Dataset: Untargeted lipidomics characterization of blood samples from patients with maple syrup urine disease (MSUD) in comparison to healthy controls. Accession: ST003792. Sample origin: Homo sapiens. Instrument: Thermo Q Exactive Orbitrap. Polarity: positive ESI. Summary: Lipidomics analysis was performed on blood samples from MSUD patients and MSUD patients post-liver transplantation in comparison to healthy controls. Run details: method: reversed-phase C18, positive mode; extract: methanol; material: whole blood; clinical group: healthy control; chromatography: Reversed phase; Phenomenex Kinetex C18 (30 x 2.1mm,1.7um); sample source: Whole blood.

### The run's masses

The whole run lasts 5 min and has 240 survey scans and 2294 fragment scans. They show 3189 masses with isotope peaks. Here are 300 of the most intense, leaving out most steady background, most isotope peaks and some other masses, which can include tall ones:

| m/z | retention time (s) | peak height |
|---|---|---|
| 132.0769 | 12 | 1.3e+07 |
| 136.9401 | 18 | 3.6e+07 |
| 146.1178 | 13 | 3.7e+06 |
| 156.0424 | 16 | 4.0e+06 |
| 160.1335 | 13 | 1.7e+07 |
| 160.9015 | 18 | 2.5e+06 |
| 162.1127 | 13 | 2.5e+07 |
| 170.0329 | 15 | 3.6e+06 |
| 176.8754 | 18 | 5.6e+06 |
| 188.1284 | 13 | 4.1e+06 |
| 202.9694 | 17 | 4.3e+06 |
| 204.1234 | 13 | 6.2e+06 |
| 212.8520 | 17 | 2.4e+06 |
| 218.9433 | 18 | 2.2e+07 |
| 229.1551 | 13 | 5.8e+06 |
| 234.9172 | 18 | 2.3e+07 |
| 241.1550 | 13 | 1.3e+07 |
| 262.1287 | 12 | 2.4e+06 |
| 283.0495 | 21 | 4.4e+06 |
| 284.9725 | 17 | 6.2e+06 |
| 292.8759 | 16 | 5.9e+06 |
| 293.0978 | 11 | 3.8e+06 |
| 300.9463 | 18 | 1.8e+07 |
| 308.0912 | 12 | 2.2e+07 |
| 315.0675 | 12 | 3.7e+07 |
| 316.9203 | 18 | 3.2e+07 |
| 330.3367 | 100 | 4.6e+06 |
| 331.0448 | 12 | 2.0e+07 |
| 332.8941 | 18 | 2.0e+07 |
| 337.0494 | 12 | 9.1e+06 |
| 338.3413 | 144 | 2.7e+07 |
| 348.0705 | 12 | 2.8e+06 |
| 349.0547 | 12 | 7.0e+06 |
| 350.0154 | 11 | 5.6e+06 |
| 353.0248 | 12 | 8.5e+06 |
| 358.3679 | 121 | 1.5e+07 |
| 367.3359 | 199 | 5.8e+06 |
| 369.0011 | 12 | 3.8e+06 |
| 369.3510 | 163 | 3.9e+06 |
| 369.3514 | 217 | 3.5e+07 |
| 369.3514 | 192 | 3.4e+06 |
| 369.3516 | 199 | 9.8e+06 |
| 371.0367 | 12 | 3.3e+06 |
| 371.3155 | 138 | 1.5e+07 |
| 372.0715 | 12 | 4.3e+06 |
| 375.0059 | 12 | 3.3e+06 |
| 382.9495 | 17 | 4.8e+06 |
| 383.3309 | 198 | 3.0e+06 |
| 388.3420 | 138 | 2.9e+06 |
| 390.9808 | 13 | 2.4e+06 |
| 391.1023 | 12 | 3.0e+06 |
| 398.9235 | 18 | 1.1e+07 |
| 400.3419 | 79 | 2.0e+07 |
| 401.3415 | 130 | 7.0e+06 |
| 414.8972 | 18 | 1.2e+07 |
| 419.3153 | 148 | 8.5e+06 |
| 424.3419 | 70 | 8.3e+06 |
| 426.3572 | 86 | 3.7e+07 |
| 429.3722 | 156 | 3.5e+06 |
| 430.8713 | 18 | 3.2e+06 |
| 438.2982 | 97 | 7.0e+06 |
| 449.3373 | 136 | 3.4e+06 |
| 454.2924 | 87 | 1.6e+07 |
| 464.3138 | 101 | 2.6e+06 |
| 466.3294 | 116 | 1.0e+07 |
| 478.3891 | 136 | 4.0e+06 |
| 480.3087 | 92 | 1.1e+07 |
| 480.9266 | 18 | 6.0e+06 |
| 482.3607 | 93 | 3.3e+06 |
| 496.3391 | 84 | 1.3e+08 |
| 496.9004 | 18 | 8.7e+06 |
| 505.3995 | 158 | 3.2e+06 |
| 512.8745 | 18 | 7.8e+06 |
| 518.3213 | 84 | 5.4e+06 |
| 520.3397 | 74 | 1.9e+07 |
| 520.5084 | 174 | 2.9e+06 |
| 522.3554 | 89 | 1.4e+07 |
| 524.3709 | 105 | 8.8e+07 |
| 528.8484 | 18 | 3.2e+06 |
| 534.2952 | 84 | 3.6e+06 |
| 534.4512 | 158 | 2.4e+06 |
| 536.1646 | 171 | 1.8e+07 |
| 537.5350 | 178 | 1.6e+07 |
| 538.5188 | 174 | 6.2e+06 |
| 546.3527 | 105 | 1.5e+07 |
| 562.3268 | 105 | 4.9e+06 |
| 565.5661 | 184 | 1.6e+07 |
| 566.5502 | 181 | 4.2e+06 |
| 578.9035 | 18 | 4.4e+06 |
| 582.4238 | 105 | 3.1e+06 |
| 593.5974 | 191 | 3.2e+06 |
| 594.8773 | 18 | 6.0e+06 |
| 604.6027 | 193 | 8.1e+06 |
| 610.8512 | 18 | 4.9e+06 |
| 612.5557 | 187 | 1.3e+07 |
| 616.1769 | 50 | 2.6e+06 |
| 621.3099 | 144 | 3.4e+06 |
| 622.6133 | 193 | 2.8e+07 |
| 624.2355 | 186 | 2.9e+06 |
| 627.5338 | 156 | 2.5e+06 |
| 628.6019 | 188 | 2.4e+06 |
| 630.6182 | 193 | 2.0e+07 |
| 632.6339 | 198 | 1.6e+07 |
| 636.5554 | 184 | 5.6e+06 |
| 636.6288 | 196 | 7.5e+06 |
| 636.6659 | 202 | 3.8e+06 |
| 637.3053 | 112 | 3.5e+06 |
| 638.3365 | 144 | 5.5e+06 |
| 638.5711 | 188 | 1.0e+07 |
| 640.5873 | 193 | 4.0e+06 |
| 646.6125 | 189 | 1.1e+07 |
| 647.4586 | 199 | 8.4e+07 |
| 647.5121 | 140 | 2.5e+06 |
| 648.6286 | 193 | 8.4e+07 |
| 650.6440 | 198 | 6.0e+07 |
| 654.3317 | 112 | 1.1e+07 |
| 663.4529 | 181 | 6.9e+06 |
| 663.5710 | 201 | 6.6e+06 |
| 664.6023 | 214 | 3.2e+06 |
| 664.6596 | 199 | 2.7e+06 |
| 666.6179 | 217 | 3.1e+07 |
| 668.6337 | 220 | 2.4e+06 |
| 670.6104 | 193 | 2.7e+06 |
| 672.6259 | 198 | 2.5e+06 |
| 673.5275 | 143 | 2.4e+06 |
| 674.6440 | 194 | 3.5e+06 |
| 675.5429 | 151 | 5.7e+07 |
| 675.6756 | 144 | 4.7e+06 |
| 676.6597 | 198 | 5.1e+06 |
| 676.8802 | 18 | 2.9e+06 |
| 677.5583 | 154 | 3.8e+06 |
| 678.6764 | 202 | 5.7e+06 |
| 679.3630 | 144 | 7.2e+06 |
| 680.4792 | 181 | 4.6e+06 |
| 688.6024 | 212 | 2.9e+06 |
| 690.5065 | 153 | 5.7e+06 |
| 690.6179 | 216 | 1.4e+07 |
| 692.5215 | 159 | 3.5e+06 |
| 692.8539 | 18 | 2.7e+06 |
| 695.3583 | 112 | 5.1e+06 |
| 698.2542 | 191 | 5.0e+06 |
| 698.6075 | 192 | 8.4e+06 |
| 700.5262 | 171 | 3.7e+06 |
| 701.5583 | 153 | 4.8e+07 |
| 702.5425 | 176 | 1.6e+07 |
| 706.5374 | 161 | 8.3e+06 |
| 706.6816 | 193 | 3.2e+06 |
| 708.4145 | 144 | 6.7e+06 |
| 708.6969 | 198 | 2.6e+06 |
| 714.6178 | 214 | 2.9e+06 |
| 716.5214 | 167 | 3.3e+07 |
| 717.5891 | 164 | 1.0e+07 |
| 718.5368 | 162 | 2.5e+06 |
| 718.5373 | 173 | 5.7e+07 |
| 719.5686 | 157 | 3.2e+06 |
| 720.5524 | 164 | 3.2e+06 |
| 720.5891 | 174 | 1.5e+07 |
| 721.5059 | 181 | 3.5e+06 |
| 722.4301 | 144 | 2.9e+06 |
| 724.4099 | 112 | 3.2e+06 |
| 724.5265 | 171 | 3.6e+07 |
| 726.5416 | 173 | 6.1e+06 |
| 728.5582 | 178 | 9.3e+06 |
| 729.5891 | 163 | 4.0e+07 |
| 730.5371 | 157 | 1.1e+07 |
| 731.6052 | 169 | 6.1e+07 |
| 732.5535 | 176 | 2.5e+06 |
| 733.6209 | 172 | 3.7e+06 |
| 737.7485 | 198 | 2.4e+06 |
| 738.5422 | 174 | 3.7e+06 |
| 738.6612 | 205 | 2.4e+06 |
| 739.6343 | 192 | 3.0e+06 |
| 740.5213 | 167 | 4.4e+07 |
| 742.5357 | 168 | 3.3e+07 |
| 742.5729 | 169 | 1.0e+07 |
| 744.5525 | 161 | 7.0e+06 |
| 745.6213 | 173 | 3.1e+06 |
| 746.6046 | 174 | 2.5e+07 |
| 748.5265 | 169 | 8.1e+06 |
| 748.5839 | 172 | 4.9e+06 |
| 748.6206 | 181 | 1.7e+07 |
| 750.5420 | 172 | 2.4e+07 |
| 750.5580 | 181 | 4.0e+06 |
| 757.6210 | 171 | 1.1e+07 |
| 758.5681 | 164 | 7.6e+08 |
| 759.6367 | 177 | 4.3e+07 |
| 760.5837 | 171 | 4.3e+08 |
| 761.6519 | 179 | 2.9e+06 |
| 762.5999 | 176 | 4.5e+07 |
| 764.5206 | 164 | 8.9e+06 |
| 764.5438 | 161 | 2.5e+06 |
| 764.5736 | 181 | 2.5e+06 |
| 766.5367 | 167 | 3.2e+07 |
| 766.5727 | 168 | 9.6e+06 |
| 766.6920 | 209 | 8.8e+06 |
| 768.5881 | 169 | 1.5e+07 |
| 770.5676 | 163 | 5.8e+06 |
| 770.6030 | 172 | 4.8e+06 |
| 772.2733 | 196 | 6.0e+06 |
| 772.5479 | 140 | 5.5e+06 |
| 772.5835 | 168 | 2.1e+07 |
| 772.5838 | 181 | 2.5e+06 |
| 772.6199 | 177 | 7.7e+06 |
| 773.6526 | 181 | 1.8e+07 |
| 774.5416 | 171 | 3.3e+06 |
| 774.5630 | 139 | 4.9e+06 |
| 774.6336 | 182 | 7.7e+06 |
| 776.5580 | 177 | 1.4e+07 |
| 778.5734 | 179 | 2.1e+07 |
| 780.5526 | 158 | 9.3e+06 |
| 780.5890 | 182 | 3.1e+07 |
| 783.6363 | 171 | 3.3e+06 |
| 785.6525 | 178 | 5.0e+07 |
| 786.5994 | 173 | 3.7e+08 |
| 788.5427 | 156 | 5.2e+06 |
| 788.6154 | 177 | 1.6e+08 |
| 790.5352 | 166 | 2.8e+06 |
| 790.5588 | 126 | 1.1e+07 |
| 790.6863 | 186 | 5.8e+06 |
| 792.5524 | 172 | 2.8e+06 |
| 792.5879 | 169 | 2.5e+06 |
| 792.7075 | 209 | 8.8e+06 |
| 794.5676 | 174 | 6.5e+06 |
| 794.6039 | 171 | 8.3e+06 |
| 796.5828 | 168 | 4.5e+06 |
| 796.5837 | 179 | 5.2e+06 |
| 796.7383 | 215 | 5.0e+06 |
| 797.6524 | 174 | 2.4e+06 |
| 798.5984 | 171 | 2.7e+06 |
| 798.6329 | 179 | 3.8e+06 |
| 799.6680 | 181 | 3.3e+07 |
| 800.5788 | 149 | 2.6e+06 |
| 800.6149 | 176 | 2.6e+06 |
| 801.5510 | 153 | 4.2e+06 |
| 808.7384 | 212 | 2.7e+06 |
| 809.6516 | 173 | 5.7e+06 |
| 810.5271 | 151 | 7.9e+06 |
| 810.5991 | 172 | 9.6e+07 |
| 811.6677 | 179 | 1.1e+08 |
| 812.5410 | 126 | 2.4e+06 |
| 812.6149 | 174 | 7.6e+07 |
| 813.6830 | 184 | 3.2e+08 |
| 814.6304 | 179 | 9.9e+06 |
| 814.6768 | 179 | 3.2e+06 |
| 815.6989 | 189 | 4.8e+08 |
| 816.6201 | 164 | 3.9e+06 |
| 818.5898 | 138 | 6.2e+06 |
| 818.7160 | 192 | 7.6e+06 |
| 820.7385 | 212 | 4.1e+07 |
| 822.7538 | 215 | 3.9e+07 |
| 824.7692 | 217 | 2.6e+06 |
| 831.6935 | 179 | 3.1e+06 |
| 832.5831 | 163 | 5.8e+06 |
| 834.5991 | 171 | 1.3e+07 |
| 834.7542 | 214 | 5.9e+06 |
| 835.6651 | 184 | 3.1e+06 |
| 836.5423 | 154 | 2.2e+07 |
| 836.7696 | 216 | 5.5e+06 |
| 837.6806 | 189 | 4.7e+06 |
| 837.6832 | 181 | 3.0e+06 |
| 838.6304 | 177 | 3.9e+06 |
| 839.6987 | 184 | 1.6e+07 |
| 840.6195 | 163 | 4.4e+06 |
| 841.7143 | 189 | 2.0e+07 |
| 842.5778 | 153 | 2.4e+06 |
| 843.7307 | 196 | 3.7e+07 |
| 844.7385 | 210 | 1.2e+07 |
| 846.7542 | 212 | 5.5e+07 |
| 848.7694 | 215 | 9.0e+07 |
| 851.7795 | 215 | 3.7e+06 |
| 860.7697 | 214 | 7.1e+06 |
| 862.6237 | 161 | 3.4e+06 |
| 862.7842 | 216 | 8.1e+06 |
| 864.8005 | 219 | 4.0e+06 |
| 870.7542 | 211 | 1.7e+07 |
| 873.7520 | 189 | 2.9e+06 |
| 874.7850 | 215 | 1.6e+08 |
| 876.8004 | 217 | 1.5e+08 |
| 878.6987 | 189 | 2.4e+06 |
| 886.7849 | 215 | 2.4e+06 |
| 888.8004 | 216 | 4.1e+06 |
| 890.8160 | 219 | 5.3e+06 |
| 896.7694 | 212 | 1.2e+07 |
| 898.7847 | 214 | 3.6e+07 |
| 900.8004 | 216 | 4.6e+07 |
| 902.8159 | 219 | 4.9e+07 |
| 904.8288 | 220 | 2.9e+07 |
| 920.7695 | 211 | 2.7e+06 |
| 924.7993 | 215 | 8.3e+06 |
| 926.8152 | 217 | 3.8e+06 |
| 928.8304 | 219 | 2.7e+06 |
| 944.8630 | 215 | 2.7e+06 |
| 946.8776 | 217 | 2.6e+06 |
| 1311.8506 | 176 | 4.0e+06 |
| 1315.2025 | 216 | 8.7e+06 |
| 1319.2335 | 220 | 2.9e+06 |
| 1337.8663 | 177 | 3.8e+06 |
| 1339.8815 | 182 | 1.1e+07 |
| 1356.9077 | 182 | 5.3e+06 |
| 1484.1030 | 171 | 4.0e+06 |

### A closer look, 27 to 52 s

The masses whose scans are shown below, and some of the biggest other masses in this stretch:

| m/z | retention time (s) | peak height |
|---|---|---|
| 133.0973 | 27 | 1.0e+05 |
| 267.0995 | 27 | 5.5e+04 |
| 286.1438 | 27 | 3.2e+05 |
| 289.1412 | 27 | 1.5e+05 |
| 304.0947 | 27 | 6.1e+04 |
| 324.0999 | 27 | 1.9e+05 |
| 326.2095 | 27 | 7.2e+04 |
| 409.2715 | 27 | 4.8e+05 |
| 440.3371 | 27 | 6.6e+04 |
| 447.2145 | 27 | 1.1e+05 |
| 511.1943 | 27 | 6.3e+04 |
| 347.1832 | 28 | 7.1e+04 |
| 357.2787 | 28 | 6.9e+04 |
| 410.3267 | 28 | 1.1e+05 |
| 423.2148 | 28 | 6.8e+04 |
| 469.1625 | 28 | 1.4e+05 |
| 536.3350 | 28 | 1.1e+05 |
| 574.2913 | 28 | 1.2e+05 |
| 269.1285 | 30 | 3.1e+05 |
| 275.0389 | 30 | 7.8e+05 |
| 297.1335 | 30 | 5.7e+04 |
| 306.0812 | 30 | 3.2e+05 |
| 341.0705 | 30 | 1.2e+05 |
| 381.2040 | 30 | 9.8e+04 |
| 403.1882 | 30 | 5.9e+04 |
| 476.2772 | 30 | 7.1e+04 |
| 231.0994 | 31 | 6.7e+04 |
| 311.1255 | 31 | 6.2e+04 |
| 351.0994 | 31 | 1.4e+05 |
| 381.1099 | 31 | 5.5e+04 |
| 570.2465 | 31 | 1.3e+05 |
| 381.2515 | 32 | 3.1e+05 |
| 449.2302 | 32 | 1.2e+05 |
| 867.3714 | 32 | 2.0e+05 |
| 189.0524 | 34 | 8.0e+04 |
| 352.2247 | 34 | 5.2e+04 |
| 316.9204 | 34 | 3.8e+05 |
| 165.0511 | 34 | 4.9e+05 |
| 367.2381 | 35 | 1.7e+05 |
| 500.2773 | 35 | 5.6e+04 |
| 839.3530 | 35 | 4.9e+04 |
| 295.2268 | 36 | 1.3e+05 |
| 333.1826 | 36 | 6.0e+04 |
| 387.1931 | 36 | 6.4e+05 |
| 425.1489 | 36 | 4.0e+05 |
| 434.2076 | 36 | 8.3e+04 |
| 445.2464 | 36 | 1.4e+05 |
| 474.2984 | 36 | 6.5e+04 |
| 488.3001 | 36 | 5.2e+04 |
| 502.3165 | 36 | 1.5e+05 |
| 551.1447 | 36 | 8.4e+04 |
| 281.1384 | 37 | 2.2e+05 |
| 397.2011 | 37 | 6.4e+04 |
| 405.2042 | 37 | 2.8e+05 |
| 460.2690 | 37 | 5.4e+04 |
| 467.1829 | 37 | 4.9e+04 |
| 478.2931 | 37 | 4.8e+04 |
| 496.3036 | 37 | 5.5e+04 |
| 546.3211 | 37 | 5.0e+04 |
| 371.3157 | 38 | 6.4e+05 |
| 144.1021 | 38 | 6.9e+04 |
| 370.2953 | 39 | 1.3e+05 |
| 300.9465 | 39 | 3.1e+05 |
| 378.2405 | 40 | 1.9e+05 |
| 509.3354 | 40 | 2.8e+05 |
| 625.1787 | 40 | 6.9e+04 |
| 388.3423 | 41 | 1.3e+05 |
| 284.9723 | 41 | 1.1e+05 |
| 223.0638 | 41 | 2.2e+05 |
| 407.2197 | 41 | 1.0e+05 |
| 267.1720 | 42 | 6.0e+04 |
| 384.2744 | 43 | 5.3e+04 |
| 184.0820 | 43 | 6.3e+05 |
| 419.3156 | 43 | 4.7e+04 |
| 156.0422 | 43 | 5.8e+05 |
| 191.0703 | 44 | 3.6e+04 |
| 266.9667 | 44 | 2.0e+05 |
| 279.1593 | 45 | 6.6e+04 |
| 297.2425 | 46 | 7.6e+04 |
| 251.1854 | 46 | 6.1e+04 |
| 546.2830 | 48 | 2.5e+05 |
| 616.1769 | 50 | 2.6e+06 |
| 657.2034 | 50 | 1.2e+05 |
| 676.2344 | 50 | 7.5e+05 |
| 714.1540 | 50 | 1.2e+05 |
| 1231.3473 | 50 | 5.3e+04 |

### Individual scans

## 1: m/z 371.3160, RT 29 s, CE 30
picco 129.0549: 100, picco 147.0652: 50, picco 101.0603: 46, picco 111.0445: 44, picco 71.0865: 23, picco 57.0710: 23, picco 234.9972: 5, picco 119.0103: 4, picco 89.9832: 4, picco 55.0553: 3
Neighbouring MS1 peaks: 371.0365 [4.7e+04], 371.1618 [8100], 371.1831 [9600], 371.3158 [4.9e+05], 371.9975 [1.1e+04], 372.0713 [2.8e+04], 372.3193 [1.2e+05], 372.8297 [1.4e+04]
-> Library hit: Di(2-ethylhexyl) adipate; C22H42O4; [M+H]+; CCCCC(CC)COC(=O)CCCCC(=O)OCC(CC)CCCC. A positional isomer or stereoisomer could give the same spectrum. (Lipids and lipid-like molecules / Fatty Acyls).
Peak assignments: 147.0652: C6H11O4+; 129.0549: C6H9O3+; 111.0445: C6H7O2+; 101.0603: C5H9O2+; 71.0865: C5H11+; 57.0710: C4H9+ (piece *CCCC); 55.0553: C4H7+

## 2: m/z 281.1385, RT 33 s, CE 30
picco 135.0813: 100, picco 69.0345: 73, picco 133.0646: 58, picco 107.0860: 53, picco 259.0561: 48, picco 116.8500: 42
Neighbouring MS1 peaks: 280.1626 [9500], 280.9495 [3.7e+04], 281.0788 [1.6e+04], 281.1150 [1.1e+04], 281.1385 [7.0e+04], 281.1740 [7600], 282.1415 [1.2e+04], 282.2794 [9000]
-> Ion formula C15H21O5+; adduct and structure open. Confidence 0.99.
Candidates for C15H20O5 [M+H]+, with the chance of each: C=C(C)C(=O)OC1CC2CC(CC3CCC(=O)O3)C1O2 (0.13); C=C(C)C(=O)OC1C2CCC(C3COC(=O)C32)C1OC (0.06); C=C(C)C(=O)OC1C2CCC(C1OC)C1C(=O)OCC21 (0.04); something else (0.77)
Peak assignments: 135.0813: C9H11O+; 107.0860: C8H11+; 69.0345: C4H5O+

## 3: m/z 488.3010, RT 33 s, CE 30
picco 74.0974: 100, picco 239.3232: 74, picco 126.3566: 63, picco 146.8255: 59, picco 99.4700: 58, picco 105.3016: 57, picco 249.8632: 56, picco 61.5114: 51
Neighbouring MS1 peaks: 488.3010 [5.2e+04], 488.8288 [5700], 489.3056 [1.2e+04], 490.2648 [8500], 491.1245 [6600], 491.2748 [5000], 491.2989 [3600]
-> Ion formula probably C28H42NO6+. Some main peaks are unassigned, so the spectrum may be mixed.

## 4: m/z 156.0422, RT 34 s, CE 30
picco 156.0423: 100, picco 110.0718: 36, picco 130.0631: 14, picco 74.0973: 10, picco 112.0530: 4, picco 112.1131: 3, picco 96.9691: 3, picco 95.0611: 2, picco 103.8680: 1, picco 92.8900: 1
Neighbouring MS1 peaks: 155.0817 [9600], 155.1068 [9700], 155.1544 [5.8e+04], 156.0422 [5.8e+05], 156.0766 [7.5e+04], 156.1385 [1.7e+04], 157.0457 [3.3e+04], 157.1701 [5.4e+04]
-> Unknown.

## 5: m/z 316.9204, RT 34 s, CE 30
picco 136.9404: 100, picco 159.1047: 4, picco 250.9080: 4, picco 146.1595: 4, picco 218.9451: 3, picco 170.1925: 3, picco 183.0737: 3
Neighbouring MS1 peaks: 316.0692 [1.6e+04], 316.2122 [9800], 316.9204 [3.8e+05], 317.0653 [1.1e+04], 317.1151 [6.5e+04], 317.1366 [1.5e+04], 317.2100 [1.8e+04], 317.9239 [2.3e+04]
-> Likely inorganic or metal-containing ion. Confidence 0.65.

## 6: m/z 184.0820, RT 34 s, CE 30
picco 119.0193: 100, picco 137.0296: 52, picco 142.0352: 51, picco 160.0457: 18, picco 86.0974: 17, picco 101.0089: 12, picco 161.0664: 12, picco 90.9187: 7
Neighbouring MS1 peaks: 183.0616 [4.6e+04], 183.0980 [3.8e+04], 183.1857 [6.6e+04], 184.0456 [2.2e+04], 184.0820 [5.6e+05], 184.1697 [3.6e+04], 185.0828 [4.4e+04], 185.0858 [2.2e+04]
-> Reads as magnesium adduct ion (MgC7H14NO3+). Confidence 0.67.

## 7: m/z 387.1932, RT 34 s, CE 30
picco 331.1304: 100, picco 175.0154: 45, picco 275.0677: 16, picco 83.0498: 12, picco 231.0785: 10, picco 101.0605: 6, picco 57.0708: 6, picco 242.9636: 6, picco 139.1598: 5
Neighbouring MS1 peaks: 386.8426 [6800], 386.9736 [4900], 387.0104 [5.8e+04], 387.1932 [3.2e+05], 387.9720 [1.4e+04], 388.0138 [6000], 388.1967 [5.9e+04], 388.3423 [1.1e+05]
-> Ion formula probably C21H27N2O5+. Confidence 0.75.
Peak assignments: 331.1304: C17H19N2O5+ (loss of C4H8); 275.0677: C13H11N2O5+; 231.0785: C12H11N2O3+; 101.0605: C5H9O2+; 83.0498: C5H7O+; 57.0708: C4H9+

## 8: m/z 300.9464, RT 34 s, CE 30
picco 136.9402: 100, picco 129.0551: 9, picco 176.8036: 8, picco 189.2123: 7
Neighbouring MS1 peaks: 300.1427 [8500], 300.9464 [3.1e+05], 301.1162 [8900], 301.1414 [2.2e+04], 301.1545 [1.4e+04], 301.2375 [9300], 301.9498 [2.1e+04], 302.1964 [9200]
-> Likely inorganic or metal-containing ion. Confidence 0.65.

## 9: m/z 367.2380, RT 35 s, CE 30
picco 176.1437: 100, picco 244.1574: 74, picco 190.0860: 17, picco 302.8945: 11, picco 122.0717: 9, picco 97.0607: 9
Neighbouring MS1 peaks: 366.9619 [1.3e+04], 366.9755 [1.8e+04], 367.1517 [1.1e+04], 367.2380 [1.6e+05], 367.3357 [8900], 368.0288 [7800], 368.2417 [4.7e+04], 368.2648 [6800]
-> Ion formula probably C23H31N2O2+. A better scan would help confirm this.

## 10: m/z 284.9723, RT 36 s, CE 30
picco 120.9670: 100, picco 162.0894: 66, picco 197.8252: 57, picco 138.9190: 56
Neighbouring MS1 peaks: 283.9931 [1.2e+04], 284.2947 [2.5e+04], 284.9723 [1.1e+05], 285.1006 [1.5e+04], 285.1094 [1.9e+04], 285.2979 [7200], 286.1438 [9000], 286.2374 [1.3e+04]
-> Likely inorganic or metal-containing ion. Confidence 0.65.

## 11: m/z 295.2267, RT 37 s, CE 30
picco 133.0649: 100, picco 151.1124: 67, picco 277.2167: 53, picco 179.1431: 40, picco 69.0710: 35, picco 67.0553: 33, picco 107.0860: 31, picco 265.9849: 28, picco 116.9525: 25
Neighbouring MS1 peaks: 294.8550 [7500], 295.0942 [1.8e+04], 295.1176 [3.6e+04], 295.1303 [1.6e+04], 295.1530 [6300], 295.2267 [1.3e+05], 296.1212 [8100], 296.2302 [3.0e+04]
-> Ion formula C18H31O3+; adduct and structure open. Confidence 0.98.
Peak assignments: 277.2167: C18H29O2+ (loss of H2O); 151.1124: C10H15O+; 133.0649: C9H9O+; 107.0860: C8H11+; 69.0710: C5H9+; 67.0553: C5H7+

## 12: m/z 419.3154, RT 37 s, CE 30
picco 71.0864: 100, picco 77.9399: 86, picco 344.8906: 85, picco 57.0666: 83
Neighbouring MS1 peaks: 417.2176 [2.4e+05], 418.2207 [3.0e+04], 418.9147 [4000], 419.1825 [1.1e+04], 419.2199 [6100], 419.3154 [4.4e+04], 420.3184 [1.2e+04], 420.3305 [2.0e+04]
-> Ion formula C26H43O4+; adduct and structure open. Some main peaks are unassigned, so the spectrum may be mixed.

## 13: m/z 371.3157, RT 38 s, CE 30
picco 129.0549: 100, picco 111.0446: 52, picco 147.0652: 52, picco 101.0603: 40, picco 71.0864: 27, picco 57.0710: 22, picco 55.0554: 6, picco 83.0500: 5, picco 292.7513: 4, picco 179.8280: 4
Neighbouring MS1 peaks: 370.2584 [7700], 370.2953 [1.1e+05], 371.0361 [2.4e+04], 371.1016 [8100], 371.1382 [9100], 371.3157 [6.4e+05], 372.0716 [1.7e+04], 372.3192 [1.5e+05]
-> [M+H]+ of Di(2-ethylhexyl) adipate (C22H42O4); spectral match. CCCCC(CC)COC(=O)CCCCC(=O)OCC(CC)CCCC.
Peak assignments: 147.0652: C6H11O4+; 129.0549: C6H9O3+; 111.0446: C6H7O2+; 101.0603: C5H9O2+; 83.0500: C5H7O+; 71.0864: C5H11+; 57.0710: C4H9+ (piece *CCCC); 55.0554: C4H7+

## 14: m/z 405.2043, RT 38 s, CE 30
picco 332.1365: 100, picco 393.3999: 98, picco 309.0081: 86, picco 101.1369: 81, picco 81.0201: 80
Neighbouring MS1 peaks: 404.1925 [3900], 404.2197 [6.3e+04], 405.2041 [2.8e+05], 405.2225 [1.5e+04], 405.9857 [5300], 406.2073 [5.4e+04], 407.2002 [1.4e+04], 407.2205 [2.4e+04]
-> Ion formula probably C21H34KO5+. Another ion of the same compound would help confirm this. Some main peaks are unassigned, so the spectrum may be mixed.

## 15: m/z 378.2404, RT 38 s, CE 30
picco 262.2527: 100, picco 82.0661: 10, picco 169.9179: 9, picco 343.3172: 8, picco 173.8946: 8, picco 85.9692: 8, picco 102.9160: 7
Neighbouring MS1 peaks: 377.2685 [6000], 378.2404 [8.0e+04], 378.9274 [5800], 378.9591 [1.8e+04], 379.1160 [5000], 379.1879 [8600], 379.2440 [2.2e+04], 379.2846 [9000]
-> Ion formula probably C18H37NO5P+.

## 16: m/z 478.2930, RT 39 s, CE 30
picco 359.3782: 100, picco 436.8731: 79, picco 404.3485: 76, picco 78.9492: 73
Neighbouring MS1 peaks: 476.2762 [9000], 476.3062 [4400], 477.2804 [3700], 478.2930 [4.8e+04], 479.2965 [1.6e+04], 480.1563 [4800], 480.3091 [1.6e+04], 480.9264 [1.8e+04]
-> Ion formula probably C23H45NO7P+. A better scan would help confirm this. Some main peaks are unassigned, so the spectrum may be mixed.

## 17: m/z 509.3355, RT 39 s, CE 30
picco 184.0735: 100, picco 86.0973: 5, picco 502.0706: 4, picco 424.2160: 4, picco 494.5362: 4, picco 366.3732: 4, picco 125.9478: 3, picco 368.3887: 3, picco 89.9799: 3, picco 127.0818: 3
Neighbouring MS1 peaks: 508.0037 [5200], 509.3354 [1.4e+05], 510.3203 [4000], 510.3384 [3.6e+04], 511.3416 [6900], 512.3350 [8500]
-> Ion formula probably C24H50N2O7P+. Confidence 0.68.
Candidates for C24H49N2O7P [M+H]+, with the chance of each: CCCCCCCCCCCCCCCC(=O)NC(COP(=O)([O-])OCC[N+](C)(C)C)C(=O)O (0.43); something else (0.57)
Peak assignments: 184.0735: C5H15NO4P+; 86.0973: C5H12N+

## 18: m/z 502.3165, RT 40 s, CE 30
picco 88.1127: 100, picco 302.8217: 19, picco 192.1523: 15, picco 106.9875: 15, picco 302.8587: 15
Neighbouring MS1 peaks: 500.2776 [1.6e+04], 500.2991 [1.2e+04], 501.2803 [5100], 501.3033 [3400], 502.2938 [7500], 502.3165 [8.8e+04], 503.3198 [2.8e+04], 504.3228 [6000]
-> Candidate ion formulas, none certain: C29H44NO6+ 0.24.

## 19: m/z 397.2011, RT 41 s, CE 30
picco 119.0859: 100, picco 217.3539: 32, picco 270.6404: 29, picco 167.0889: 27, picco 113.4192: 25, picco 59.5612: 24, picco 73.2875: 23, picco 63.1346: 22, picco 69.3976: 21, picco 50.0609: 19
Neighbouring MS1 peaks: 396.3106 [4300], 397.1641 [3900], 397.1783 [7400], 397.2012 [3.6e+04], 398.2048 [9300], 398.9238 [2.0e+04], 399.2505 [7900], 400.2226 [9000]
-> Ion formula probably C24H29O5+. Some main peaks are unassigned, so the spectrum may be mixed.

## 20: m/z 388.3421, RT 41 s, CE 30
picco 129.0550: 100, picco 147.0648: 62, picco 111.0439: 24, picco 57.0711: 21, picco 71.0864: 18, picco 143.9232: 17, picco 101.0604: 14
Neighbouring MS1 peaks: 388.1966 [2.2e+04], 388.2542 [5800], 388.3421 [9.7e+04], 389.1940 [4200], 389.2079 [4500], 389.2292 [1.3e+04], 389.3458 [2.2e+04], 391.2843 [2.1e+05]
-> Likely formula C22H42O4 ([M+NH4]+, ion C22H46NO4+). Confidence 0.71. Class: Fatty Acyls. A better scan would help confirm this.
Peak assignments: 129.0550: C6H9O3+; 111.0439: C6H7O2+; 101.0604: C5H9O2+; 71.0864: C5H11+; 57.0711: C4H9+

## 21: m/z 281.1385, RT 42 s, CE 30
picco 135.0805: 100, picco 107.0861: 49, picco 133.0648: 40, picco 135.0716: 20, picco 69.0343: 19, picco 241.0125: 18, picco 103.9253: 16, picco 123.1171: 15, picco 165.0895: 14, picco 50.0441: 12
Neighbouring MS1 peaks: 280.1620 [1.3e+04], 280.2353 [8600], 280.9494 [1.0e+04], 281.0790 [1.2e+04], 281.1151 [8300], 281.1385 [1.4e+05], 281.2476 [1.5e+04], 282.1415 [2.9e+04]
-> Ion formula probably C15H21O5+. A better scan would help confirm this. Confidence 0.77.
Candidates for C15H20O5 [M+H]+, with the chance of each: C=C(C)C(=O)OC1C2CC3C(COC31)C2COC(C)=O (0.07); 4-(4-acetyloxy-2,3,5-trimethylphenoxy)butanoic acid, CC(=O)Oc1c(C)cc(OCCCC(=O)O)c(C)c1C (0.03); something else (0.90)
Peak assignments: 135.0805: C9H11O+; 133.0648: C9H9O+; 123.1171: C9H15+; 107.0861: C8H11+; 69.0343: C4H5O+

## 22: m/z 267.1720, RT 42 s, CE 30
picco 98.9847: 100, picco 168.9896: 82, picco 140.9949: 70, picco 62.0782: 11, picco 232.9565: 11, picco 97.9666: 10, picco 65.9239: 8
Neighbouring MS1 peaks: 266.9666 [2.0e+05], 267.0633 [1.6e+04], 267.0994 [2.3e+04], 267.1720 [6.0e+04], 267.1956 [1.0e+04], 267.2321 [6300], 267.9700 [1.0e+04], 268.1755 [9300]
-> Tentatively Tributyl phosphate, CCCCOP(=O)(OCCCC)OCCCC or a related isomer (C12H27O4P, [M+H]+). Some main peaks are unassigned, so the spectrum may be mixed. The spectrum may be mixed.

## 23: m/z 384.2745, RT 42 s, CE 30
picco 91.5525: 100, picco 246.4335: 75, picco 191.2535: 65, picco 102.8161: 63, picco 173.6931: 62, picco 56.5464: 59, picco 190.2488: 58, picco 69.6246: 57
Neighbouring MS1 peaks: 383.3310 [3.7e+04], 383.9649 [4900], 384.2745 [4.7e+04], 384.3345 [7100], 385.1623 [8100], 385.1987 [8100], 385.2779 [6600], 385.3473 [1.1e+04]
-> Ion formula probably C21H38NO5+. A better scan would help confirm this. Some main peaks are unassigned, so the spectrum may be mixed.

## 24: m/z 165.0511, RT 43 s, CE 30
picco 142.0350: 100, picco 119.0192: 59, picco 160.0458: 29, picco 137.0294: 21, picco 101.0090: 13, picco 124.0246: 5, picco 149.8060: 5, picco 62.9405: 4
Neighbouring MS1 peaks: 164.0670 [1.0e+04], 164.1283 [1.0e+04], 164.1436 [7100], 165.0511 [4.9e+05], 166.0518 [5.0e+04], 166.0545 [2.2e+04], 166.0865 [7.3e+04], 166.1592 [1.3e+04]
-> Reads as magnesium adduct ion (MgC6H9N2O2+). Confidence 0.94.

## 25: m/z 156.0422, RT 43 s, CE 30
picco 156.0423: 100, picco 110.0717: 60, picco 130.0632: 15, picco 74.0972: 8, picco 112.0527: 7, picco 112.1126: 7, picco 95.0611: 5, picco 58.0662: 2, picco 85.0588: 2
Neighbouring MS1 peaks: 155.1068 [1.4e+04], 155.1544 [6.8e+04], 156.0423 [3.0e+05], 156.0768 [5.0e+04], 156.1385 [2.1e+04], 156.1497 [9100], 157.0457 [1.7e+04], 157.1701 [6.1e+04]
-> Ion formula probably C3H11NO4P+. The call may need more than this one scan.

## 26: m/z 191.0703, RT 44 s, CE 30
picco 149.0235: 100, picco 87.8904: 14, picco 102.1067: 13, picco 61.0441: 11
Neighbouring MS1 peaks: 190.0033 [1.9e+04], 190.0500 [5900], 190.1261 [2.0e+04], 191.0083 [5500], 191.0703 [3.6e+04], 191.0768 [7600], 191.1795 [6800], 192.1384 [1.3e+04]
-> Ion formula probably C11H11O3+. Confidence 0.80. The spectrum may be mixed.
Peak assignments: 149.0235: C8H5O3+ (loss of C3H6)

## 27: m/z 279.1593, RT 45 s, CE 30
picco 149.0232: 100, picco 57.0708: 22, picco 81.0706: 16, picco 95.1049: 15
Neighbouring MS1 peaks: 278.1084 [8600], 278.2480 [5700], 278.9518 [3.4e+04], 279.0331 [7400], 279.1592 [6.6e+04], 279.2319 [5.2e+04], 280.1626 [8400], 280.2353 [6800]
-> Ion formula C16H23O4+; adduct and structure open. The spectrum may be mixed.

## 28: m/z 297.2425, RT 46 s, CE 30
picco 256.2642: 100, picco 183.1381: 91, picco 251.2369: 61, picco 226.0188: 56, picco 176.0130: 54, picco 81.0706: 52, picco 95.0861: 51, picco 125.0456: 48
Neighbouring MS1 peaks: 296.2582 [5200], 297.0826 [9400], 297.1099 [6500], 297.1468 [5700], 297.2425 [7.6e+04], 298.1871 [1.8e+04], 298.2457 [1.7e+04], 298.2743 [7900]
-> Ion formula probably C18H33O3+. Some main peaks are unassigned, so the spectrum may be mixed.

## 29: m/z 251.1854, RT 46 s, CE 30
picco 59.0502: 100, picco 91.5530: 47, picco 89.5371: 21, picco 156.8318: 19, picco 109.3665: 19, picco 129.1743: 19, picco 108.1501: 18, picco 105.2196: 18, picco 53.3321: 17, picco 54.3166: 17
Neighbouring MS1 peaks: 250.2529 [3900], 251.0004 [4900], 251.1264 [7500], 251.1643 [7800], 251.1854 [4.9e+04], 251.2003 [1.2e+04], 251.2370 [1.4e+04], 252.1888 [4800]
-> Ion formula probably C12H27O5+. Some main peaks are unassigned, so the spectrum may be mixed. The spectrum may be mixed.

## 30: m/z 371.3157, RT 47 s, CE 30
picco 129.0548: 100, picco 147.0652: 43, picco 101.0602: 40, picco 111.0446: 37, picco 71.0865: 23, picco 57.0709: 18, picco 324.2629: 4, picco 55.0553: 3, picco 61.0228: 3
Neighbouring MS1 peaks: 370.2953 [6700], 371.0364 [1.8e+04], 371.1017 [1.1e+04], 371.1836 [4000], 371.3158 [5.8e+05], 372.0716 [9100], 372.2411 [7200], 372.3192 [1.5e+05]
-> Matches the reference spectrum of Di(2-ethylhexyl) adipate. Formula C22H42O4, ion [M+H]+, structure CCCCC(CC)COC(=O)CCCCC(=O)OCC(CC)CCCC.
Peak assignments: 147.0652: C6H11O4+; 129.0548: C6H9O3+; 111.0446: C6H7O2+; 101.0602: C5H9O2+; 71.0865: C5H11+; 57.0709: C4H9+ (piece *CCCC); 55.0553: C4H7+

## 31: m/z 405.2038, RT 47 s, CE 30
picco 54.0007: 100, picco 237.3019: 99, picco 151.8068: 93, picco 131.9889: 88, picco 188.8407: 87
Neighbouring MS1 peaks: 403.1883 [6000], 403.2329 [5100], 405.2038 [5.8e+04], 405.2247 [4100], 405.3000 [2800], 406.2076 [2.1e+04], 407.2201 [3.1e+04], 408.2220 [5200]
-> Ion formula probably C21H34KO5+. Another ion of the same compound would help confirm this. Some main peaks are unassigned, so the spectrum may be mixed.

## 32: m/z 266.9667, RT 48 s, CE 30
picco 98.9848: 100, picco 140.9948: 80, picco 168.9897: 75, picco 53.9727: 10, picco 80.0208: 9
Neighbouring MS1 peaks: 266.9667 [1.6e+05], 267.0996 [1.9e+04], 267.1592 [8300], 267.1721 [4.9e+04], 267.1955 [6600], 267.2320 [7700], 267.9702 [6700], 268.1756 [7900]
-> Tentatively 2,3-Bisphosphoglyceric acid, O=C(O)C(COP(=O)(O)O)OP(=O)(O)O (C3H8O10P2, [M+H]+). Confidence 0.65. Class: Organic phosphonic acids and derivatives.
Candidates for C3H8O10P2 [M+H]+, with the chance of each: 2,3-Bisphosphoglyceric acid, O=C(O)C(COP(=O)(O)O)OP(=O)(O)O (0.65); 1,3-Bisphosphoglyceric acid, O=C(OP(=O)(O)O)C(O)COP(=O)(O)O (0.09); (1,2-dihydroxy-3-oxo-3-phosphonooxypropyl)phosphonic acid, O=C(OP(=O)(O)O)C(O)C(O)P(=O)(O)O (0.03); something else (0.23)
Peak assignments: 140.9948: C2H6O5P+; 98.9848: H4O4P+

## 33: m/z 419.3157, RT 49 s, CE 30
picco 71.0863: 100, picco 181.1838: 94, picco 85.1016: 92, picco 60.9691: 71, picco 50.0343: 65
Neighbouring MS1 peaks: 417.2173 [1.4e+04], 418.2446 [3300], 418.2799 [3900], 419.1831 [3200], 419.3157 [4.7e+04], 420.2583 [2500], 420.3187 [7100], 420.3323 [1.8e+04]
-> Tentatively Bis(3,5,5-trimethylhexyl) phthalate, CC(CCOC(=O)c1ccccc1C(=O)OCCC(C)CC(C)(C)C)CC(C)(C)C or a related isomer (C26H42O4, [M+H]+). Some main peaks are unassigned, so the spectrum may be mixed.

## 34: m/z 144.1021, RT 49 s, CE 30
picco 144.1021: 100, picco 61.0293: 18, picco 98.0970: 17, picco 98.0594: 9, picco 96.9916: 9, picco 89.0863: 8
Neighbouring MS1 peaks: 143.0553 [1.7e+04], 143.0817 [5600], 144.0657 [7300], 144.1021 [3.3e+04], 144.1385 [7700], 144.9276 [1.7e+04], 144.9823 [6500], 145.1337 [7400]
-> Ion formula C7H14NO2+; adduct and structure open. Confidence 0.94.
Peak assignments: 144.1021: precursor; 98.0970: C6H12N+ (loss of CH2O2); 61.0293: C2H5O2+ (loss of C5H9N)

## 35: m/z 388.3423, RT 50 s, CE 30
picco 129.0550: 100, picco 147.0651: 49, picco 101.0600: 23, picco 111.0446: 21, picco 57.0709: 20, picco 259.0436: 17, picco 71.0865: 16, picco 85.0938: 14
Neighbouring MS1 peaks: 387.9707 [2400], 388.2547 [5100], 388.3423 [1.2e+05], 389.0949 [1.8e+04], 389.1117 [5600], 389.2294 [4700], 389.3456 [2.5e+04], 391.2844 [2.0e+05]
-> Best structure, with high confidence: Di(2-ethylhexyl) adipate, CCCCC(CC)COC(=O)CCCCC(=O)OCC(CC)CCCC (C22H42O4, [M+NH4]+). Confidence 0.92. Class: Fatty Acyls.
Candidates for C22H42O4 [M+NH4]+, with the chance of each: Di(2-ethylhexyl) adipate, CCCCC(CC)COC(=O)CCCCC(=O)OCC(CC)CCCC (0.92); something else (0.08)
Peak assignments: 147.0651: C6H11O4+; 129.0550: C6H9O3+; 111.0446: C6H7O2+; 101.0600: C5H9O2+; 71.0865: C5H11+; 57.0709: C4H9+ (piece *CCCC)

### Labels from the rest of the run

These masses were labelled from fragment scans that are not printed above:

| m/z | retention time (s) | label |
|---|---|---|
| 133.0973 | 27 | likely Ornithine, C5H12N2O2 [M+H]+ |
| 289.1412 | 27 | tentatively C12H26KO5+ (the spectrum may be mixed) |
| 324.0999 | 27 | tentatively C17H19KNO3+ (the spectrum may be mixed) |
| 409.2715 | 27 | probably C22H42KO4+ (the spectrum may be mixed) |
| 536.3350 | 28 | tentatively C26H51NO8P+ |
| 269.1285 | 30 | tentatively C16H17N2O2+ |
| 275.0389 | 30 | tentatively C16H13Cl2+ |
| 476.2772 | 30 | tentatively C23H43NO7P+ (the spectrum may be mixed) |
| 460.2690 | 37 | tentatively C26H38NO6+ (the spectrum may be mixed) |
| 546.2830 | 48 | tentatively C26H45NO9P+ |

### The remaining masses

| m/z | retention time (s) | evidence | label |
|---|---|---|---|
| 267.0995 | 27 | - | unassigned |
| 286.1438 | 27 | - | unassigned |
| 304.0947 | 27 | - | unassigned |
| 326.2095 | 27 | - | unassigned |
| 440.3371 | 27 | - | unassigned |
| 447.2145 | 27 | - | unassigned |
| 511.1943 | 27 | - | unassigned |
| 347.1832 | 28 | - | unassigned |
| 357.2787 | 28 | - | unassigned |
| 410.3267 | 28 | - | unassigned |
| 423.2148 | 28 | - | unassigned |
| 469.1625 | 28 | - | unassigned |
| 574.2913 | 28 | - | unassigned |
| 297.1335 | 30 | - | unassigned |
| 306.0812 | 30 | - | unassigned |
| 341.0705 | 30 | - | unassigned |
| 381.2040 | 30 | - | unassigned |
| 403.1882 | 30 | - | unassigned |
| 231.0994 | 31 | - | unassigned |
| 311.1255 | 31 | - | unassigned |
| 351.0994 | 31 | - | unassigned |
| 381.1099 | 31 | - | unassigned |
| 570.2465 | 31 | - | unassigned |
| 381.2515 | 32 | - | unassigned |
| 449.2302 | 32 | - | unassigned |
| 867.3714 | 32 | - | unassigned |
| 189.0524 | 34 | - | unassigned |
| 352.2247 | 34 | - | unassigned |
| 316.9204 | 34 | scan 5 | probably an inorganic or metal-containing ion |
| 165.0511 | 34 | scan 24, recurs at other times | probably a magnesium adduct ion (perhaps background, or a peak's tail) |
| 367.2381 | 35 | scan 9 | tentatively C23H31N2O2+ |
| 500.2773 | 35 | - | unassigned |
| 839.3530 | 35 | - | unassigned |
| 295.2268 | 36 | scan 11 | C18H31O3+ |
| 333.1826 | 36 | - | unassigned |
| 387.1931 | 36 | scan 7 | tentatively C21H27N2O5+ |
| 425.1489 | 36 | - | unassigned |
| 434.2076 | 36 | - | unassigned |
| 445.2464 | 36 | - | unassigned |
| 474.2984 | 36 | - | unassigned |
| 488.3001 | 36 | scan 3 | tentatively C28H42NO6+ (the spectrum may be mixed) |
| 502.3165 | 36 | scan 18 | unassigned |
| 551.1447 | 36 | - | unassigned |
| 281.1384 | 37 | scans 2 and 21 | C15H21O5+ |
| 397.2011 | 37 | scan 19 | tentatively C24H29O5+ (the spectrum may be mixed) |
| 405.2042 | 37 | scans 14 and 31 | tentatively C21H34KO5+ (the spectrum may be mixed) |
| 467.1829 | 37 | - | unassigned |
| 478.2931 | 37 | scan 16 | tentatively C23H45NO7P+ (the spectrum may be mixed) |
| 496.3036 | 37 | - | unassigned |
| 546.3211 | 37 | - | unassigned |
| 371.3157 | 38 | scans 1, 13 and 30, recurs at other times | putatively Di(2-ethylhexyl) adipate, C22H42O4 [M+H]+, usually a lab contaminant (perhaps background, or a peak's tail) |
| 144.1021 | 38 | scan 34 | C7H14NO2+ |
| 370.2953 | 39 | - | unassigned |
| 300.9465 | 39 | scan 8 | probably an inorganic or metal-containing ion |
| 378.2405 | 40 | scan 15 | tentatively C18H37NO5P+ |
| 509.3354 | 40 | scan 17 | tentatively C24H50N2O7P+ |
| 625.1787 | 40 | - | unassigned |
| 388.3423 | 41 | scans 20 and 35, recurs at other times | Di(2-ethylhexyl) adipate, C22H42O4 [M+NH4]+, usually a lab contaminant (perhaps background, or a peak's tail) |
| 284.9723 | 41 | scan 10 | probably an inorganic or metal-containing ion |
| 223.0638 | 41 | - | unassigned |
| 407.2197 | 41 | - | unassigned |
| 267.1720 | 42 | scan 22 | tentatively Tributyl phosphate or an isomer, C12H27O4P [M+H]+ (the spectrum may be mixed), usually a lab contaminant |
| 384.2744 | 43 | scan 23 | tentatively C21H38NO5+ (the spectrum may be mixed) |
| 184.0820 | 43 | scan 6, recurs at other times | probably a magnesium adduct ion (perhaps background, or a peak's tail) |
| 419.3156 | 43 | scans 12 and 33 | tentatively Bis(3,5,5-trimethylhexyl) phthalate or an isomer, C26H42O4 [M+H]+ (the spectrum may be mixed), usually a lab contaminant |
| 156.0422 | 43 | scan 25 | tentatively C3H11NO4P+ |
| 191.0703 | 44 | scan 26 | tentatively C11H11O3+ (the spectrum may be mixed) |
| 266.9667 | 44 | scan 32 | tentatively 2,3-Bisphosphoglyceric acid, C3H8O10P2 [M+H]+ |
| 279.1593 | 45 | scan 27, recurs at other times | probably C16H23O4+ (the spectrum may be mixed) (perhaps background, or a peak's tail) |
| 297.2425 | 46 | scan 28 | tentatively C18H33O3+ (the spectrum may be mixed) |
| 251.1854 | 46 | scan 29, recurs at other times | tentatively C12H27O5+ (the spectrum may be mixed) (perhaps background, or a peak's tail) |
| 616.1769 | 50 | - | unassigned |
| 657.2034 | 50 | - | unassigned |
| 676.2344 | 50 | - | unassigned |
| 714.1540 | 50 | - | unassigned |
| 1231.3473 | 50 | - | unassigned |